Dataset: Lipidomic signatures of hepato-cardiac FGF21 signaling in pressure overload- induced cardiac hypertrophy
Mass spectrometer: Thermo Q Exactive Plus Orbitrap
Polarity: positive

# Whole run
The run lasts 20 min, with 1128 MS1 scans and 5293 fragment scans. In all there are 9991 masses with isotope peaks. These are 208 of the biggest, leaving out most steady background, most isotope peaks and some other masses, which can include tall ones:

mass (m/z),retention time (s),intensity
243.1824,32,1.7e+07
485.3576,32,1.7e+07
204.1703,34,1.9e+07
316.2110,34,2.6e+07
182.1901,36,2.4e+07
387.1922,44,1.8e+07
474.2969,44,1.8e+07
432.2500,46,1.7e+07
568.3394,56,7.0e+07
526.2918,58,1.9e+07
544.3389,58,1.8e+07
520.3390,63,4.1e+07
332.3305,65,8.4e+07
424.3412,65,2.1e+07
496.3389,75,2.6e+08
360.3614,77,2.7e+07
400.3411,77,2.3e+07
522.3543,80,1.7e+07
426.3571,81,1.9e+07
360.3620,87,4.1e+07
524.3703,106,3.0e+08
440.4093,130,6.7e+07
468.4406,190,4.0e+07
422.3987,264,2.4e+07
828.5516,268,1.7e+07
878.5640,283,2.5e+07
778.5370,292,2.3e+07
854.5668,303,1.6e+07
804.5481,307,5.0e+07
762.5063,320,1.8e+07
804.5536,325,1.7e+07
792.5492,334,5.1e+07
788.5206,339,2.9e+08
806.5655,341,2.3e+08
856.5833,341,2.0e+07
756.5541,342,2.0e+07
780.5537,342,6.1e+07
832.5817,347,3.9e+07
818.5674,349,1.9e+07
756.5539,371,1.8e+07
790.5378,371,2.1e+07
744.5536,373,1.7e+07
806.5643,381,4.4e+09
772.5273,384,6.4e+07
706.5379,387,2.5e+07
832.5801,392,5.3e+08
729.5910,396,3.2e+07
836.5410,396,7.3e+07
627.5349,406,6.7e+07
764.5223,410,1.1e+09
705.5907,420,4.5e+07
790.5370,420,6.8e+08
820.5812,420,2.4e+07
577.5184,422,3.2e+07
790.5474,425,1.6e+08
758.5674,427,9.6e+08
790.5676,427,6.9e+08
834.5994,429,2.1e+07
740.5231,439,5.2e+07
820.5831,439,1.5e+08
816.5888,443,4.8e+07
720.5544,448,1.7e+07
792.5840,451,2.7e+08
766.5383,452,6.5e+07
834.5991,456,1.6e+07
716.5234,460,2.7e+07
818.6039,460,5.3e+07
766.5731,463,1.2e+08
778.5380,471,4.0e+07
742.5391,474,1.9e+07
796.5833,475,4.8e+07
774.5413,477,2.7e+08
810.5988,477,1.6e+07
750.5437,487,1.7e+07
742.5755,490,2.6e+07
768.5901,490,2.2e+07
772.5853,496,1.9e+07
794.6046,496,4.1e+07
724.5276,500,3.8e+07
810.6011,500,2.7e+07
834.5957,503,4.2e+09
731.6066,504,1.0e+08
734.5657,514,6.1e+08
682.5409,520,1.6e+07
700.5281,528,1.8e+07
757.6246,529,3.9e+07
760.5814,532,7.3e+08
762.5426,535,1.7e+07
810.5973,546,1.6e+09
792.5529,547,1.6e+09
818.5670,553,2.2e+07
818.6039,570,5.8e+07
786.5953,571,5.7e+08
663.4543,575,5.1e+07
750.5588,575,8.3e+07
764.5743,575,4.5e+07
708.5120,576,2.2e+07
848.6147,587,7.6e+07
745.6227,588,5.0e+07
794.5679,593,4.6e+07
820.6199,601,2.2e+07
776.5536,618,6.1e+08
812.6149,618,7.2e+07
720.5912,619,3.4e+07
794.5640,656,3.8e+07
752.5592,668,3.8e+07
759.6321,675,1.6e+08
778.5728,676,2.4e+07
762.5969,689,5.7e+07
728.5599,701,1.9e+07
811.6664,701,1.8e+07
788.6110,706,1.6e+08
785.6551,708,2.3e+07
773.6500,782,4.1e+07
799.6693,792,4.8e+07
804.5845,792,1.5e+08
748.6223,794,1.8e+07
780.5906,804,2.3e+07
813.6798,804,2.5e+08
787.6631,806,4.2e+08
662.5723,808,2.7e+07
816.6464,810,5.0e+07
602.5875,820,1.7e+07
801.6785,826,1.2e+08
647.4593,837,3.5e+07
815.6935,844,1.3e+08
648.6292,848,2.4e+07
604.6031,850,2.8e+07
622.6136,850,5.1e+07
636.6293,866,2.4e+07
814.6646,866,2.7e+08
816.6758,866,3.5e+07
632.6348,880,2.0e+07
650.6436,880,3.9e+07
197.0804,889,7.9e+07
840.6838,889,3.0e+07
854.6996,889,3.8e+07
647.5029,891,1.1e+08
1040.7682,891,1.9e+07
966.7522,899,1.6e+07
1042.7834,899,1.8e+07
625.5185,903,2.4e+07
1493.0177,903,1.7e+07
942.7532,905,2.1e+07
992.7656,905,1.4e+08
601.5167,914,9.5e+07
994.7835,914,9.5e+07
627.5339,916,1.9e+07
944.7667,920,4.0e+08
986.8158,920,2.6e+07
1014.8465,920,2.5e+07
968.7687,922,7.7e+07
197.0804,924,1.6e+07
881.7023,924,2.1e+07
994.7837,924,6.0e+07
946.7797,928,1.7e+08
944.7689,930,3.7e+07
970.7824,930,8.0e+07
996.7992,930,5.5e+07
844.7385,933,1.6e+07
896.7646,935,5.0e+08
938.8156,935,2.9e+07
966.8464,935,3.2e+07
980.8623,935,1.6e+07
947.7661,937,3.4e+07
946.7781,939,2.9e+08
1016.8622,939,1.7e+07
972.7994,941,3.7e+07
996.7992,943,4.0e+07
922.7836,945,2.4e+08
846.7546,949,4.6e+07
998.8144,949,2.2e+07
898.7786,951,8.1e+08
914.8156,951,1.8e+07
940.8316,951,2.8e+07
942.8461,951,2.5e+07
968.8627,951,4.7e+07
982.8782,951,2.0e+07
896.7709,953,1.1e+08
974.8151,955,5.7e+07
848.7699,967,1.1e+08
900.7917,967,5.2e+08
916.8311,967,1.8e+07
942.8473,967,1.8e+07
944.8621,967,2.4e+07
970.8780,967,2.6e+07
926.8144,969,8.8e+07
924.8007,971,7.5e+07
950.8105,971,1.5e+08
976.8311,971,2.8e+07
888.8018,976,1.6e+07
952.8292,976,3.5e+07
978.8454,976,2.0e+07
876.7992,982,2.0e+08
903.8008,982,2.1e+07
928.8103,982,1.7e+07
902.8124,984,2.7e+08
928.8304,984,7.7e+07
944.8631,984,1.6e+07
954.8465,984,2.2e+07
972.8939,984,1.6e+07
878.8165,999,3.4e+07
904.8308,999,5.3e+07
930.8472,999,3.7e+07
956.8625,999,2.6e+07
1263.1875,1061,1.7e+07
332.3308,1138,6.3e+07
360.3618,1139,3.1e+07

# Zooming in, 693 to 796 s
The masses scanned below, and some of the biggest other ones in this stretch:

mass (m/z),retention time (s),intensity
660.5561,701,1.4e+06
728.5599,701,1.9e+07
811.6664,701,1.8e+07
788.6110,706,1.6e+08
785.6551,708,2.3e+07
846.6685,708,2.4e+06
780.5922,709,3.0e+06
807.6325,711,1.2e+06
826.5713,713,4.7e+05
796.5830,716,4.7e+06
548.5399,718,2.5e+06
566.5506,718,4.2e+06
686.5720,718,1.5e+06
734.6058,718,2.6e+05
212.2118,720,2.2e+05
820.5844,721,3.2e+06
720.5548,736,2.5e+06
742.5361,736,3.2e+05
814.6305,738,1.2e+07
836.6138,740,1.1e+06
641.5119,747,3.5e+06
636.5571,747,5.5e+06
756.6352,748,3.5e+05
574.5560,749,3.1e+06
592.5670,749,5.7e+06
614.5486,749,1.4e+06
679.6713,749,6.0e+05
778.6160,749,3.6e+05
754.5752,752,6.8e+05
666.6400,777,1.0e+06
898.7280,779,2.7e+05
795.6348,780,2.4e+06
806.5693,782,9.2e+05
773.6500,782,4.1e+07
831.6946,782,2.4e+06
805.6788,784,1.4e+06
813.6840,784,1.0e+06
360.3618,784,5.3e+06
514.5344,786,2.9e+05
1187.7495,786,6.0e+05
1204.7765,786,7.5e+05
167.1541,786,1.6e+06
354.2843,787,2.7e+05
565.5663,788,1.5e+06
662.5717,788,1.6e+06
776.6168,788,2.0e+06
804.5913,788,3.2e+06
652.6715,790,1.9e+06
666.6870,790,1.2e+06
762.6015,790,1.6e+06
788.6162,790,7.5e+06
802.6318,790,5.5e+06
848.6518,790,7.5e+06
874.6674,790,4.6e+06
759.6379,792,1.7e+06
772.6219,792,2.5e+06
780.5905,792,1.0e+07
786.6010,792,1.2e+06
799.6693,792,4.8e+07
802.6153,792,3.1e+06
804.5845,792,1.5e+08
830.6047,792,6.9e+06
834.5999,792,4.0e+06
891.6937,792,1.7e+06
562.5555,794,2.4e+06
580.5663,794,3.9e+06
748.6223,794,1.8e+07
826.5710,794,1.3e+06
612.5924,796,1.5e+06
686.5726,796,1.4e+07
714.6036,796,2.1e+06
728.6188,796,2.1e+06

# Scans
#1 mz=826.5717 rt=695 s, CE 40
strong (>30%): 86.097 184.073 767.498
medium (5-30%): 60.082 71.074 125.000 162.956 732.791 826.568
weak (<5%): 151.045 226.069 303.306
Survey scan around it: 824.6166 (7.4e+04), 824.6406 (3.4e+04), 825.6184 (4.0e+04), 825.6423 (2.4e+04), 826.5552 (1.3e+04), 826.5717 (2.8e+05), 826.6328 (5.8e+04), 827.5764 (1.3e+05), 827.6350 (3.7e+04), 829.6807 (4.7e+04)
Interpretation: Probably PC 36:1, C44H86NO8P, as [M+K]+. Another ion of the same compound would help confirm this. Estimated probability 0.87.
Peak assignments:
  m/z 60.082 C3H10N+
  m/z 86.097 C5H12N+
  m/z 162.956 C2H5KO4P+
  m/z 767.498 C41H77KO8P+ (loss of C3H9N)
  m/z 826.568 C44H86KNO8P+ precursor

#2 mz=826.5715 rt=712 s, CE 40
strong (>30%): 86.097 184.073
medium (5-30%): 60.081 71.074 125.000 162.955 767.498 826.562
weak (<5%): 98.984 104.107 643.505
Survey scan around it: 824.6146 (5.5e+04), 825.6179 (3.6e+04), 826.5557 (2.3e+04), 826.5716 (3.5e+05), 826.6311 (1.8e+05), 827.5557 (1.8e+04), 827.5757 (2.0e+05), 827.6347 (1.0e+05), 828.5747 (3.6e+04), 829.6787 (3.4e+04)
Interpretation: [M+K]+ of PC 36:1, C44H86NO8P. Another ion of the same compound would help confirm this. Estimated probability 0.90.
Peak assignments:
  m/z 60.081 C3H10N+
  m/z 86.097 C5H12N+
  m/z 162.955 C2H5KO4P+
  m/z 767.498 C41H77KO8P+ (loss of C3H9N)

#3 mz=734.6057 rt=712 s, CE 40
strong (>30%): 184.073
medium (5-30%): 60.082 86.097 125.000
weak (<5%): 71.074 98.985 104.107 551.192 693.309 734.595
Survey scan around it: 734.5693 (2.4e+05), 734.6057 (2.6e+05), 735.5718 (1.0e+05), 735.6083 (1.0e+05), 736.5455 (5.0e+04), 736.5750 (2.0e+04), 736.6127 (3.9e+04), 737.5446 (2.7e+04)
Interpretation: [M+H]+ of PC O-33:0, C41H84NO7P (rule-based lipid annotation).
Peak assignments:
  m/z 60.082 C3H10N+
  m/z 86.097 C5H12N+
  m/z 125.000 C2H6O4P+
  m/z 184.073 C5H15NO4P+

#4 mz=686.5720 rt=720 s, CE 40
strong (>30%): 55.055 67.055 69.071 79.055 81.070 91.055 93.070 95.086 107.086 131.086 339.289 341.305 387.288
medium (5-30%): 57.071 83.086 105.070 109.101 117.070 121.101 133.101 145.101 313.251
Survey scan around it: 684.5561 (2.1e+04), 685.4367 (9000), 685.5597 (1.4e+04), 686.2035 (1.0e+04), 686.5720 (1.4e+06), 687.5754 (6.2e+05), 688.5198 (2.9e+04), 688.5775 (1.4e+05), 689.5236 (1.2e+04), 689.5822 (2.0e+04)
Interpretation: Lipid: DG 18:1_22:5 (C43H72O5, [M+NH4]+).
Peak assignments:
  m/z 55.055 C4H7+
  m/z 57.071 C4H9+
  m/z 67.055 C5H7+
  m/z 69.071 C5H9+
  m/z 79.055 C6H7+
  m/z 81.070 C6H9+
  m/z 83.086 C6H11+
  m/z 91.055 C7H7+
  m/z 93.070 C7H9+
  m/z 95.086 C7H11+
  m/z 105.070 C8H9+
  m/z 107.086 C8H11+
  m/z 109.101 C8H13+
  m/z 117.070 C9H9+
  m/z 121.101 C9H13+
  m/z 131.086 C10H11+
  m/z 133.101 C10H13+
  m/z 145.101 C11H13+
  m/z 339.289 C21H39O3+
  m/z 341.305 C21H41O3+
  m/z 387.288 C25H39O3+

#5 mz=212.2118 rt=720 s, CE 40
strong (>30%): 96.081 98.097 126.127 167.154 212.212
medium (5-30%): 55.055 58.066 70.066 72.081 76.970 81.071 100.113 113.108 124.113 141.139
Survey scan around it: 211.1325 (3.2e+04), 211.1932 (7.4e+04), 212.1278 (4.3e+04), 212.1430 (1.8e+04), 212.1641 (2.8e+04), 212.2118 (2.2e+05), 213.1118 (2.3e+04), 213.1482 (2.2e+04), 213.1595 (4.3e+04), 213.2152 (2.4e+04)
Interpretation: The ion is C12H26N3+. Another ion of the same compound would help confirm this. Estimated probability 0.97.
Peak assignments:
  m/z 55.055 C4H7+
  m/z 58.066 C3H8N+
  m/z 70.066 C4H8N+
  m/z 72.081 C4H10N+
  m/z 81.071 C6H9+
  m/z 96.081 C6H10N+
  m/z 98.097 C6H12N+
  m/z 100.113 C6H14N+
  m/z 113.108 C6H13N2+ (loss of C6H13N)
  m/z 124.113 C8H14N+ (loss of C4H12N2)
  m/z 126.127 C8H16N+ (loss of C4H10N2)
  m/z 141.139 C8H17N2+ (loss of C4H9N)
  m/z 212.212 C12H26N3+ precursor

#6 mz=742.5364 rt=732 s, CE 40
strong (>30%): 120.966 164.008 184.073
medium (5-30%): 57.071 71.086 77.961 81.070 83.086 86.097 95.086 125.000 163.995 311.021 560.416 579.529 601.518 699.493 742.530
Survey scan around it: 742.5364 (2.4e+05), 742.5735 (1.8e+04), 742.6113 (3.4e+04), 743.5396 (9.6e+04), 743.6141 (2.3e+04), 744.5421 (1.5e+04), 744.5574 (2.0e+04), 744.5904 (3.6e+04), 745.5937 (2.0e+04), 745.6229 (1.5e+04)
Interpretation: The ion is C39H78NNaO8P+. Another ion of the same compound would help confirm this. Estimated probability 0.93.
Peak assignments:
  m/z 57.071 C4H9+
  m/z 71.086 C5H11+
  m/z 81.070 C6H9+
  m/z 83.086 C6H11+
  m/z 86.097 C5H12N+
  m/z 95.086 C7H11+
  m/z 164.008 C2H8NNaO4P+
  m/z 601.518 C37H70NaO4+
  m/z 699.493 C37H73NaO8P+ (loss of C2H5N)
  m/z 742.530 C39H78NNaO8P+ precursor

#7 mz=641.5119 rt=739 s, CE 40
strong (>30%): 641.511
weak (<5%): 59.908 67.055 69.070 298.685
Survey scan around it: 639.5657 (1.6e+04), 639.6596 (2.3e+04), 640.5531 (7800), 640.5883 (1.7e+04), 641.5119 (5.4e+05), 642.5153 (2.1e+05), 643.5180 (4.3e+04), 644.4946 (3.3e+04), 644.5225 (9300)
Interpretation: Ion formula probably C39H70NaO5+.
Peak assignments:
  m/z 67.055 C5H7+
  m/z 69.070 C5H9+
  m/z 641.511 C39H70NaO5+ precursor

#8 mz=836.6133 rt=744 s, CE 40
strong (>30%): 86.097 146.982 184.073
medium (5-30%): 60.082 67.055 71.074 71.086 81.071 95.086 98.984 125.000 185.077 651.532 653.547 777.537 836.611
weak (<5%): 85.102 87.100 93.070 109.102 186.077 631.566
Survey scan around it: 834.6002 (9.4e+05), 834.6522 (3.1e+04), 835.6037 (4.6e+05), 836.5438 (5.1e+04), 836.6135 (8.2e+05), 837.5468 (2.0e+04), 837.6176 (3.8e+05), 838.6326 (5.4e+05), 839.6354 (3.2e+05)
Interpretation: The ion is C46H88NNaO8P+. Another ion of the same compound would help confirm this. Estimated probability 0.97.
Peak assignments:
  m/z 60.082 C3H10N+
  m/z 67.055 C5H7+
  m/z 71.086 C5H11+
  m/z 81.071 C6H9+
  m/z 86.097 C5H12N+
  m/z 95.086 C7H11+
  m/z 146.982 C2H5NaO4P+
  m/z 836.611 C46H88NNaO8P+ precursor

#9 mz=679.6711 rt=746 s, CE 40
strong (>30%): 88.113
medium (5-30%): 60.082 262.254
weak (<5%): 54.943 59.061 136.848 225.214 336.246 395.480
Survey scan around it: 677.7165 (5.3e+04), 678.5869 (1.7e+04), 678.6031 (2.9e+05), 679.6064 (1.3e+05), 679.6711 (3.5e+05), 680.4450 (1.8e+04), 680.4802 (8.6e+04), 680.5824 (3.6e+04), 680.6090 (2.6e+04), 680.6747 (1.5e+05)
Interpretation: Ranked ion formulas (unconfirmed): C43H87N2O3+, score 0.44. Small ions: 88.113 C5H14N+, 60.082 C3H10N+.

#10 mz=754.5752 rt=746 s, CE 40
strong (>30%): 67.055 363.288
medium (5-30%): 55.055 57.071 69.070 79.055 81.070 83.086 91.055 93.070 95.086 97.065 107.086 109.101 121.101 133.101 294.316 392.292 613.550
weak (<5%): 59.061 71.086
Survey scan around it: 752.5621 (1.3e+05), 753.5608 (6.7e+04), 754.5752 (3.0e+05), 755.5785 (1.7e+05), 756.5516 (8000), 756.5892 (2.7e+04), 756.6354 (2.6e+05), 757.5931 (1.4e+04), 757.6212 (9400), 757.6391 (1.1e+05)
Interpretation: Likely formula C43H80NO7P ([M+H]+, ion C43H81NO7P+). Estimated probability 0.98.
Peak assignments:
  m/z 55.055 C4H7+
  m/z 57.071 C4H9+
  m/z 67.055 C5H7+
  m/z 69.070 C5H9+
  m/z 71.086 C5H11+
  m/z 79.055 C6H7+
  m/z 81.070 C6H9+
  m/z 83.086 C6H11+
  m/z 91.055 C7H7+
  m/z 93.070 C7H9+
  m/z 95.086 C7H11+
  m/z 97.065 C6H9O+
  m/z 107.086 C8H11+
  m/z 109.101 C8H13+
  m/z 121.101 C9H13+
  m/z 133.101 C10H13+
  m/z 294.316 C20H40N+
  m/z 363.288 C23H39O3+
  m/z 392.292 C20H43NO4P+

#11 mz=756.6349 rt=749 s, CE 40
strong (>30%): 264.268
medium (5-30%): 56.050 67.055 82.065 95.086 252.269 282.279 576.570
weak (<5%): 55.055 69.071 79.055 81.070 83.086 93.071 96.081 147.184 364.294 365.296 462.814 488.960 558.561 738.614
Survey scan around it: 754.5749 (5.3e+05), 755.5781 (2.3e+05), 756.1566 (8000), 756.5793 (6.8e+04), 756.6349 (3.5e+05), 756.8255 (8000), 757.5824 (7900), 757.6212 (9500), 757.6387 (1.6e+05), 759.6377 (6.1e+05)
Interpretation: [M+H]+ of HexCer 18:1;O2/20:0, C44H85NO8 (rule-based lipid annotation). Double-bond positions are not determined.
Peak assignments:
  m/z 56.050 C3H6N+
  m/z 67.055 C5H7+
  m/z 81.070 C6H9+
  m/z 82.065 C5H8N+
  m/z 95.086 C7H11+
  m/z 252.269 C17H34N+
  m/z 264.268 C18H34N+
  m/z 282.279 C18H36NO+
  m/z 558.561 C38H72NO+
  m/z 576.570 C38H74NO2+

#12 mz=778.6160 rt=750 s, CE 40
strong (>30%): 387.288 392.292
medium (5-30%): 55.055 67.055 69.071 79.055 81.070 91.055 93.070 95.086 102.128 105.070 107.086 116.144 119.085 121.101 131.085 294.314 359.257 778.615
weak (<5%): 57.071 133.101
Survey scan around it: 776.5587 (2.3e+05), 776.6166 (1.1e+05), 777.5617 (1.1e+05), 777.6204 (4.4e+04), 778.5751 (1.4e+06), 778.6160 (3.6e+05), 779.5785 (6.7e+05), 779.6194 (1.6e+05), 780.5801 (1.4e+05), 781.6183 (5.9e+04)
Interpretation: Elutes with scan 11, and the two masses fit one molecule, C44H85NO8, as [M+H]+ there and [M+Na]+ here. [M+Na]+ of HexCer 38:1;O2, C44H85NO8. Another ion of the same compound would help confirm this. Estimated probability 0.92.
Peak assignments:
  m/z 55.055 C4H7+
  m/z 57.071 C4H9+
  m/z 67.055 C5H7+
  m/z 69.071 C5H9+
  m/z 79.055 C6H7+
  m/z 81.070 C6H9+
  m/z 91.055 C7H7+
  m/z 93.070 C7H9+
  m/z 95.086 C7H11+
  m/z 102.128 C6H16N+
  m/z 105.070 C8H9+
  m/z 107.086 C8H11+
  m/z 116.144 C7H18N+
  m/z 119.085 C9H11+
  m/z 121.101 C9H13+
  m/z 131.085 C10H11+
  m/z 133.101 C10H13+
  m/z 359.257 C21H36NaO3+
  m/z 778.615 C44H85NNaO8+ precursor

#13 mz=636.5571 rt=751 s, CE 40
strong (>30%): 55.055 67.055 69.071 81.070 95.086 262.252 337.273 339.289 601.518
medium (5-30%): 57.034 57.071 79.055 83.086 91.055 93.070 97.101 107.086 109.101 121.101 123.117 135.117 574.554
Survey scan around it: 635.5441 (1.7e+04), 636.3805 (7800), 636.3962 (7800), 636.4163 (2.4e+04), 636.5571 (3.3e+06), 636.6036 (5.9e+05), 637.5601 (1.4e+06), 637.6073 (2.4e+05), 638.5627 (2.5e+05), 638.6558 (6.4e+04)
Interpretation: The ion is C39H74NO5+. Estimated probability 1.00.
Peak assignments:
  m/z 55.055 C4H7+
  m/z 57.034 C3H5O+
  m/z 57.071 C4H9+
  m/z 67.055 C5H7+
  m/z 69.071 C5H9+
  m/z 79.055 C6H7+
  m/z 81.070 C6H9+
  m/z 83.086 C6H11+
  m/z 91.055 C7H7+
  m/z 93.070 C7H9+
  m/z 95.086 C7H11+
  m/z 97.101 C7H13+
  m/z 107.086 C8H11+
  m/z 109.101 C8H13+
  m/z 121.101 C9H13+
  m/z 123.117 C9H15+
  m/z 135.117 C10H15+
  m/z 262.252 C18H32N+
  m/z 337.273 C21H37O3+
  m/z 339.289 C21H39O3+
  m/z 574.554 C38H72NO2+ (loss of CH2O3)
  m/z 601.518 C39H69O4+ (loss of H2O + NH3)

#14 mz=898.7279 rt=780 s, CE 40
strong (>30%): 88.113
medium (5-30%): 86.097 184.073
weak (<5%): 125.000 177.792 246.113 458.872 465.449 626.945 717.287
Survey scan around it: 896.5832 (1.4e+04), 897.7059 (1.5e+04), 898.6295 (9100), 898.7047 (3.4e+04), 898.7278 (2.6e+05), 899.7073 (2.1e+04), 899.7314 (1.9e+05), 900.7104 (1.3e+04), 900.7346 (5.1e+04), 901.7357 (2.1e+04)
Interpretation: Ion formula probably C52H101NO8P+. Estimated probability 0.59.
Peak assignments:
  m/z 86.097 C5H12N+
  m/z 88.113 C5H14N+
  m/z 184.073 C5H15NO4P+

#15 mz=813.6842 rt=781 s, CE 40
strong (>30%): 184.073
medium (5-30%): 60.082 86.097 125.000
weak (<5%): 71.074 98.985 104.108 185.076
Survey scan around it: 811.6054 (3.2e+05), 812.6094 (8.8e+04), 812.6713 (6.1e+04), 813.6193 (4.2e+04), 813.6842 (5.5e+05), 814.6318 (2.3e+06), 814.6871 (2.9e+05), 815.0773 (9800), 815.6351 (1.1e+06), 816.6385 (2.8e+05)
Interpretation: Lipid: SM 42:2;O2 (C47H93N2O6P, [M+H]+).
Peak assignments:
  m/z 60.082 C3H10N+
  m/z 86.097 C5H12N+
  m/z 98.985 H4O4P+
  m/z 125.000 C2H6O4P+
  m/z 184.073 C5H15NO4P+

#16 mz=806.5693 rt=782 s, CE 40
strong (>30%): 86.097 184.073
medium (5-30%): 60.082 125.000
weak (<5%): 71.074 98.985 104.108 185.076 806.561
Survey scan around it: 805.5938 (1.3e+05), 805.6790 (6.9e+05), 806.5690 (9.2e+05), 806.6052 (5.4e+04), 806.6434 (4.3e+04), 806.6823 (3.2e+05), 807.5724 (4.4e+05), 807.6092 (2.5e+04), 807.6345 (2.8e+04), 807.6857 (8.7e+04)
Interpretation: Fragments are those of a phosphatidylcholine. Mass fits PC 38:6, C46H80NO8P, as [M+H]+.
Peak assignments:
  m/z 60.082 C3H10N+
  m/z 86.097 C5H12N+
  m/z 98.985 H4O4P+
  m/z 125.000 C2H6O4P+
  m/z 184.073 C5H15NO4P+

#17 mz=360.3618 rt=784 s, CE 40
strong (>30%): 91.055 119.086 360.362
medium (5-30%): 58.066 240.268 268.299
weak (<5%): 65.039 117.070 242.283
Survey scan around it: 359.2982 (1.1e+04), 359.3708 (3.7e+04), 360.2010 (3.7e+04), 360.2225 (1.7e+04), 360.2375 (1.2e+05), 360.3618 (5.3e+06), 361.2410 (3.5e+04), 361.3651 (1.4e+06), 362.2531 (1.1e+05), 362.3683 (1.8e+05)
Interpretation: Likely formula C25H46N ([M]+, ion C25H46N+). Estimated probability 0.97.
Ranked candidates for C25H46N [M]+:
  (4-ethylphenyl)methyl-dimethyl-tetradecylazanium, CCCCCCCCCCCCCC[N+](C)(C)Cc1ccc(CC)cc1 (0.49)
  Cetalkonium, CCCCCCCCCCCCCCCC[N+](C)(C)Cc1ccccc1 (0.13)
  none of these (0.38)
Peak assignments:
  m/z 58.066 C3H8N+
  m/z 91.055 C7H7+
  m/z 117.070 C9H9+
  m/z 119.086 C9H11+
  m/z 240.268 C16H34N+
  m/z 268.299 C18H38N+ (loss of C7H8)
  m/z 360.362 C25H46N+ precursor

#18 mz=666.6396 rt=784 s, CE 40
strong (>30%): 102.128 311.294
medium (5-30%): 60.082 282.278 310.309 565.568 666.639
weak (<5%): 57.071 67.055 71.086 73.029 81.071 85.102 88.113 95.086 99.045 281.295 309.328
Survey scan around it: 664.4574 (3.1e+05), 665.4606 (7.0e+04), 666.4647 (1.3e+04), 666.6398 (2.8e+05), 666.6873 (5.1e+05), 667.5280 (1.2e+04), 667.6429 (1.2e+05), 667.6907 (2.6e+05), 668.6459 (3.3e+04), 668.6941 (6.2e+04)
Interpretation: The ion is C42H84NO4+. Estimated probability 0.92.
Peak assignments:
  m/z 57.071 C4H9+
  m/z 60.082 C3H10N+
  m/z 102.128 C6H16N+
  m/z 282.278 C18H36NO+
  m/z 311.294 C20H39O2+
  m/z 666.639 C42H84NO4+ precursor

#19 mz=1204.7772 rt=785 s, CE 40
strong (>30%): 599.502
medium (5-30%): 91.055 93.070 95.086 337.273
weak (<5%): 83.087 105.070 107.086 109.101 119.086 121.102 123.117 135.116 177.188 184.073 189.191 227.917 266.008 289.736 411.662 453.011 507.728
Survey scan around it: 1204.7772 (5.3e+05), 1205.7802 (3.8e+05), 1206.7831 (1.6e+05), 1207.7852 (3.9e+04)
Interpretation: Ion formula probably C63H116NO16P2+. Another ion of the same compound would help confirm this. Much of the strong signal is not assigned to this ion.

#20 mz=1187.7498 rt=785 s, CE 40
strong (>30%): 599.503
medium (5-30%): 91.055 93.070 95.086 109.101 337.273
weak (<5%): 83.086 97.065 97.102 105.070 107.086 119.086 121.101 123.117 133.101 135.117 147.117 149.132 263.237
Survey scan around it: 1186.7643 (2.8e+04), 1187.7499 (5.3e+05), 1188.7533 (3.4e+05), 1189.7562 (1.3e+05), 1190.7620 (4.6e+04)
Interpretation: Ion formula probably C63H113O16P2+. Much of the strong signal is not assigned to this ion.

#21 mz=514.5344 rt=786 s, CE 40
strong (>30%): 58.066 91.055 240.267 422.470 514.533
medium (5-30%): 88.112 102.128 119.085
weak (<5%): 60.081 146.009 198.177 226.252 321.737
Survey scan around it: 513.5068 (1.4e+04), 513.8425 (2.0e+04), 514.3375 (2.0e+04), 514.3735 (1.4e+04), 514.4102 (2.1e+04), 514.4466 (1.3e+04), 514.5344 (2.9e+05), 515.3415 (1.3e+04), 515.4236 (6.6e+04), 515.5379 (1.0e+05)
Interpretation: Likely formula C36H68N ([M]+, ion C36H68N+). Estimated probability 0.95.
Peak assignments:
  m/z 58.066 C3H8N+
  m/z 60.081 C3H10N+
  m/z 88.112 C5H14N+
  m/z 91.055 C7H7+
  m/z 102.128 C6H16N+
  m/z 119.085 C9H11+
  m/z 514.533 C36H68N+ precursor

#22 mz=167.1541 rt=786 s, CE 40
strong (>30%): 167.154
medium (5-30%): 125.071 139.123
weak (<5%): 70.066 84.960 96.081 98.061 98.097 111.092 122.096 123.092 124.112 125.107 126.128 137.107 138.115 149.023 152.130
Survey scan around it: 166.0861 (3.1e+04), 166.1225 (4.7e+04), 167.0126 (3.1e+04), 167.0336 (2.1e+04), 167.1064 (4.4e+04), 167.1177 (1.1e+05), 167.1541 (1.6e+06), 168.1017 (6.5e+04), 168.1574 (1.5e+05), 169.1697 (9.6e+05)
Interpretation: The ion is C10H19N2+. Estimated probability 0.99.
Peak assignments:
  m/z 70.066 C4H8N+ (loss of C6H11N)
  m/z 96.081 C6H10N+ (loss of C4H9N)
  m/z 98.097 C6H12N+ (loss of C4H7N)
  m/z 111.092 C6H11N2+ (loss of C4H8)
  m/z 122.096 C8H12N+ (loss of C2H7N)
  m/z 123.092 C7H11N2+ (loss of C3H8)
  m/z 124.112 C8H14N+ (loss of C2H5N)
  m/z 125.107 C7H13N2+ (loss of C3H6)
  m/z 126.128 C8H16N+ (loss of C2H3N)
  m/z 137.107 C8H13N2+ (loss of C2H6)
  m/z 139.123 C8H15N2+ (loss of C2H4)
  m/z 167.154 C10H19N2+ precursor

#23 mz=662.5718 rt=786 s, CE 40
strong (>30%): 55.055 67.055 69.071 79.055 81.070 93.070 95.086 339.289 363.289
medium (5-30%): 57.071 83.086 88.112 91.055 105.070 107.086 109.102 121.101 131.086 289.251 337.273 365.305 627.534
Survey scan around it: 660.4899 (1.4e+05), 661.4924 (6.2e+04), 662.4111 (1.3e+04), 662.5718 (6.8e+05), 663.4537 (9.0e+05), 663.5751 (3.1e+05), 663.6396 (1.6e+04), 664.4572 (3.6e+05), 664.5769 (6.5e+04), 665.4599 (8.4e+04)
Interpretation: The ion is C41H76NO5+. Estimated probability 0.99. Class: Glycerolipids.
Peak assignments:
  m/z 55.055 C4H7+
  m/z 57.071 C4H9+
  m/z 67.055 C5H7+
  m/z 69.071 C5H9+
  m/z 79.055 C6H7+
  m/z 81.070 C6H9+
  m/z 83.086 C6H11+
  m/z 91.055 C7H7+
  m/z 93.070 C7H9+
  m/z 95.086 C7H11+
  m/z 105.070 C8H9+
  m/z 107.086 C8H11+
  m/z 109.102 C8H13+
  m/z 121.101 C9H13+
  m/z 131.086 C10H11+
  m/z 337.273 C21H37O3+
  m/z 339.289 C21H39O3+
  m/z 363.289 C23H39O3+
  m/z 365.305 C23H41O3+
  m/z 627.534 C41H71O4+ (loss of H2O + NH3)

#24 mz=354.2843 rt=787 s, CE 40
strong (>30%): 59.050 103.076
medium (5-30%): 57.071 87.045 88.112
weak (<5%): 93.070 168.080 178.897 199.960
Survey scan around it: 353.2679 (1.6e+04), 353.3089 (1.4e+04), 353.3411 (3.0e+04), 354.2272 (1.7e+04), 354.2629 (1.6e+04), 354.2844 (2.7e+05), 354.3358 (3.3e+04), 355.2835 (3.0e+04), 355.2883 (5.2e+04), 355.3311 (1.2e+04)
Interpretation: Likely formula C17H36O6 ([M+NH4]+, ion C17H40NO6+). Estimated probability 0.92.
Ranked candidates for C17H36O6 [M+NH4]+:
  CCCCOCCOCCOCOCCOCCOCCCC (0.24)
  none of these (0.76)
Peak assignments:
  m/z 57.071 C4H9+
  m/z 59.050 C3H7O+
  m/z 87.045 C4H7O2+
  m/z 93.070 C7H9+
  m/z 103.076 C5H11O2+

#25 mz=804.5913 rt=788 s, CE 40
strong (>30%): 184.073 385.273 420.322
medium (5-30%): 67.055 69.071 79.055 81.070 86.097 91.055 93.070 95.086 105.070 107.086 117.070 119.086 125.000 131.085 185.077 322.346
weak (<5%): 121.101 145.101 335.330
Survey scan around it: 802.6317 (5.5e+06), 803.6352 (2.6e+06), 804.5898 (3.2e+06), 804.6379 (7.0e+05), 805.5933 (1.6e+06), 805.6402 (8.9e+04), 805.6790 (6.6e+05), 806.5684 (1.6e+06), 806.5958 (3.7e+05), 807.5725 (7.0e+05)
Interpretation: The ion is C47H83NO7P+. Estimated probability 0.99.
Peak assignments:
  m/z 67.055 C5H7+
  m/z 69.071 C5H9+
  m/z 79.055 C6H7+
  m/z 81.070 C6H9+
  m/z 86.097 C5H12N+
  m/z 91.055 C7H7+
  m/z 93.070 C7H9+
  m/z 95.086 C7H11+
  m/z 105.070 C8H9+
  m/z 107.086 C8H11+
  m/z 117.070 C9H9+
  m/z 119.086 C9H11+
  m/z 121.101 C9H13+
  m/z 125.000 C2H6O4P+
  m/z 131.085 C10H11+
  m/z 184.073 C5H15NO4P+
  m/z 322.346 C22H44N+
  m/z 335.330 C23H43O+
  m/z 420.322 C26H44O4+•

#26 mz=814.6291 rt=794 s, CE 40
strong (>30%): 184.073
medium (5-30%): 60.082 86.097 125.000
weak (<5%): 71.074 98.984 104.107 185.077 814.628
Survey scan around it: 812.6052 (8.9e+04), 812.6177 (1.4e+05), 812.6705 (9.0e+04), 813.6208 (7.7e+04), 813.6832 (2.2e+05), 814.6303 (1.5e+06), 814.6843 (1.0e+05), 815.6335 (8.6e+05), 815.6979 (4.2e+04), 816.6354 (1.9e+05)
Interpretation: Lipid: PC 38:2 (C46H88NO8P, [M+H]+).
Peak assignments:
  m/z 60.082 C3H10N+
  m/z 86.097 C5H12N+
  m/z 98.984 H4O4P+
  m/z 125.000 C2H6O4P+
  m/z 184.073 C5H15NO4P+
  m/z 814.628 C46H89NO8P+ precursor

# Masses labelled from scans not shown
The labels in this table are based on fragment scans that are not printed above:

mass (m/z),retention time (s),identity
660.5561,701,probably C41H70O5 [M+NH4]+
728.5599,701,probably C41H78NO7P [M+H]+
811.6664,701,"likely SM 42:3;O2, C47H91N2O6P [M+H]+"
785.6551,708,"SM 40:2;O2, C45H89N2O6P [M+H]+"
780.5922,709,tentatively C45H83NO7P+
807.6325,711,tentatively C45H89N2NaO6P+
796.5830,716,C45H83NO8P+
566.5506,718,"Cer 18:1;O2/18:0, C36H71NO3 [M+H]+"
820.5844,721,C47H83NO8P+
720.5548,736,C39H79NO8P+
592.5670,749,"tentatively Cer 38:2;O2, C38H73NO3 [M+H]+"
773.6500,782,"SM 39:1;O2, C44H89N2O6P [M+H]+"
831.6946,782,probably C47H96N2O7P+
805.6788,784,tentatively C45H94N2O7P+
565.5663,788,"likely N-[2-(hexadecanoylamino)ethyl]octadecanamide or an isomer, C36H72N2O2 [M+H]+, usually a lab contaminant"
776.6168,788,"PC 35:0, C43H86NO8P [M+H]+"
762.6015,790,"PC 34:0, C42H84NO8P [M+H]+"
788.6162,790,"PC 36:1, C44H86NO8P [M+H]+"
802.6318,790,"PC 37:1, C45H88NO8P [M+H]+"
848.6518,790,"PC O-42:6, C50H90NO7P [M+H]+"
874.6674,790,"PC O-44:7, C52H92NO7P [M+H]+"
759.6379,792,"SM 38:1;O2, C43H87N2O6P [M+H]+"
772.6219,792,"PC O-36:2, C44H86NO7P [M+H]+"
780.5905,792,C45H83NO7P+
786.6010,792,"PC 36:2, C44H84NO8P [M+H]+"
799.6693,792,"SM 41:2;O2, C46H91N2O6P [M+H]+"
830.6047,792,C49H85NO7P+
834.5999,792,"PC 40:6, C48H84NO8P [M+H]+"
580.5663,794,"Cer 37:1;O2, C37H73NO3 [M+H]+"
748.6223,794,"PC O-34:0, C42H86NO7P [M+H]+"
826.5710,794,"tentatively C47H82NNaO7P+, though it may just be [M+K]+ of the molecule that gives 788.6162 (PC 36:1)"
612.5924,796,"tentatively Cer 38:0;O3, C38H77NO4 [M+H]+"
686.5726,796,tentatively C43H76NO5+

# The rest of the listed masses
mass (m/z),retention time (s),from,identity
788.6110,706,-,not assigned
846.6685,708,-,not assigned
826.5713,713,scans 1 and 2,"likely PC 36:1, C44H86NO8P [M+K]+"
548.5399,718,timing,probably [M+H-H2O]+ of the molecule that gives 566.5506 (Cer 18:1;O2/18:0)
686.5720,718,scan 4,"DG 18:1_22:5, C43H72O5 [M+NH4]+"
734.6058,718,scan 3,"PC O-33:0, C41H84NO7P [M+H]+"
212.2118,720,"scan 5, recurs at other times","probably C12H26N3+ (perhaps background, or a peak's tail)"
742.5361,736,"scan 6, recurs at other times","probably C39H78NNaO8P+ (perhaps background, or a peak's tail)"
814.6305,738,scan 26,"PC 38:2, C46H88NO8P [M+H]+"
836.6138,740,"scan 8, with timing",probably [M+Na]+ of the molecule that gives 814.6305 (PC 38:2)
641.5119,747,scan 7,tentatively C39H70NaO5+
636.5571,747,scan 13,C39H74NO5+
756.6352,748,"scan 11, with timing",probably [M+H]+ of the molecule that gives 778.6160 (likely HexCer 38:1;O2)
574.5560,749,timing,probably [M+H-H2O]+ of the molecule that gives 592.5670 (tentatively Cer 38:2;O2)
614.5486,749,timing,probably [M+Na]+ of the molecule that gives 592.5670 (tentatively Cer 38:2;O2)
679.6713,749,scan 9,not assigned
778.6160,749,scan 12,"likely HexCer 38:1;O2, C44H85NO8 [M+Na]+"
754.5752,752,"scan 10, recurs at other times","probably C43H80NO7P [M+H]+ (perhaps background, or a peak's tail)"
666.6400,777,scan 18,C42H84NO4+
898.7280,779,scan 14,tentatively C52H101NO8P+
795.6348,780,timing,probably [M+Na]+ of the molecule that gives 773.6500 (SM 39:1;O2)
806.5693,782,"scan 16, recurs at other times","PC 38:6, C46H80NO8P [M+H]+ (perhaps background, or a peak's tail)"
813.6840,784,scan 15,"SM 42:2;O2, C47H93N2O6P [M+H]+"
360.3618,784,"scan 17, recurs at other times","probably C25H46N [M]+ (perhaps background, or a peak's tail)"
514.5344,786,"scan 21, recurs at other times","probably C36H68N [M]+ (perhaps background, or a peak's tail)"
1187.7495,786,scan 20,tentatively C63H113O16P2+ (the spectrum may be mixed)
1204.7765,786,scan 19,tentatively C63H116NO16P2+ (the spectrum may be mixed)
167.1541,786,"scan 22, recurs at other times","C10H19N2+ (perhaps background, or a peak's tail)"
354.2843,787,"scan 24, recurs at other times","probably C17H36O6 [M+NH4]+ (perhaps background, or a peak's tail)"
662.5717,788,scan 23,C41H76NO5+
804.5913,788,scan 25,C47H83NO7P+
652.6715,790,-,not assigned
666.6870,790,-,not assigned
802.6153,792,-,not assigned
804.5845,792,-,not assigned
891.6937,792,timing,probably [M+NH4]+ of the molecule that gives 874.6674 (PC O-44:7)
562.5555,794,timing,probably [M+H-H2O]+ of the molecule that gives 580.5663 (Cer 37:1;O2)
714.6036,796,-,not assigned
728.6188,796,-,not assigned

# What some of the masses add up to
- At 718 s, 2 masses probably come from one molecule, Cer 18:1;O2/18:0 (C36H71NO3): 566.5506 [M+H]+ and 548.5399 [M+H-H2O]+.
- At 738 s, 2 masses probably come from one molecule, PC 38:2 (C46H88NO8P): 814.6305 [M+H]+ and 836.6138 [M+Na]+.
- At 749 s, 2 masses probably come from one molecule, likely HexCer 38:1;O2 (C44H85NO8): 778.6160 [M+Na]+ and 756.6352 [M+H]+.
- At 749 s, 3 masses probably come from one molecule, tentatively Cer 38:2;O2 (C38H73NO3): 592.5670 [M+H]+, 614.5486 [M+Na]+ and 574.5560 [M+H-H2O]+.
- At 782 s, 2 masses probably come from one molecule, SM 39:1;O2 (C44H89N2O6P): 773.6500 [M+H]+ and 795.6348 [M+Na]+.
- At 790 s, 2 masses probably come from one molecule, PC O-44:7 (C52H92NO7P): 874.6674 [M+H]+ and 891.6937 [M+NH4]+.
- At 794 s, 2 masses probably come from one molecule, Cer 37:1;O2 (C37H73NO3): 580.5663 [M+H]+ and 562.5555 [M+H-H2O]+.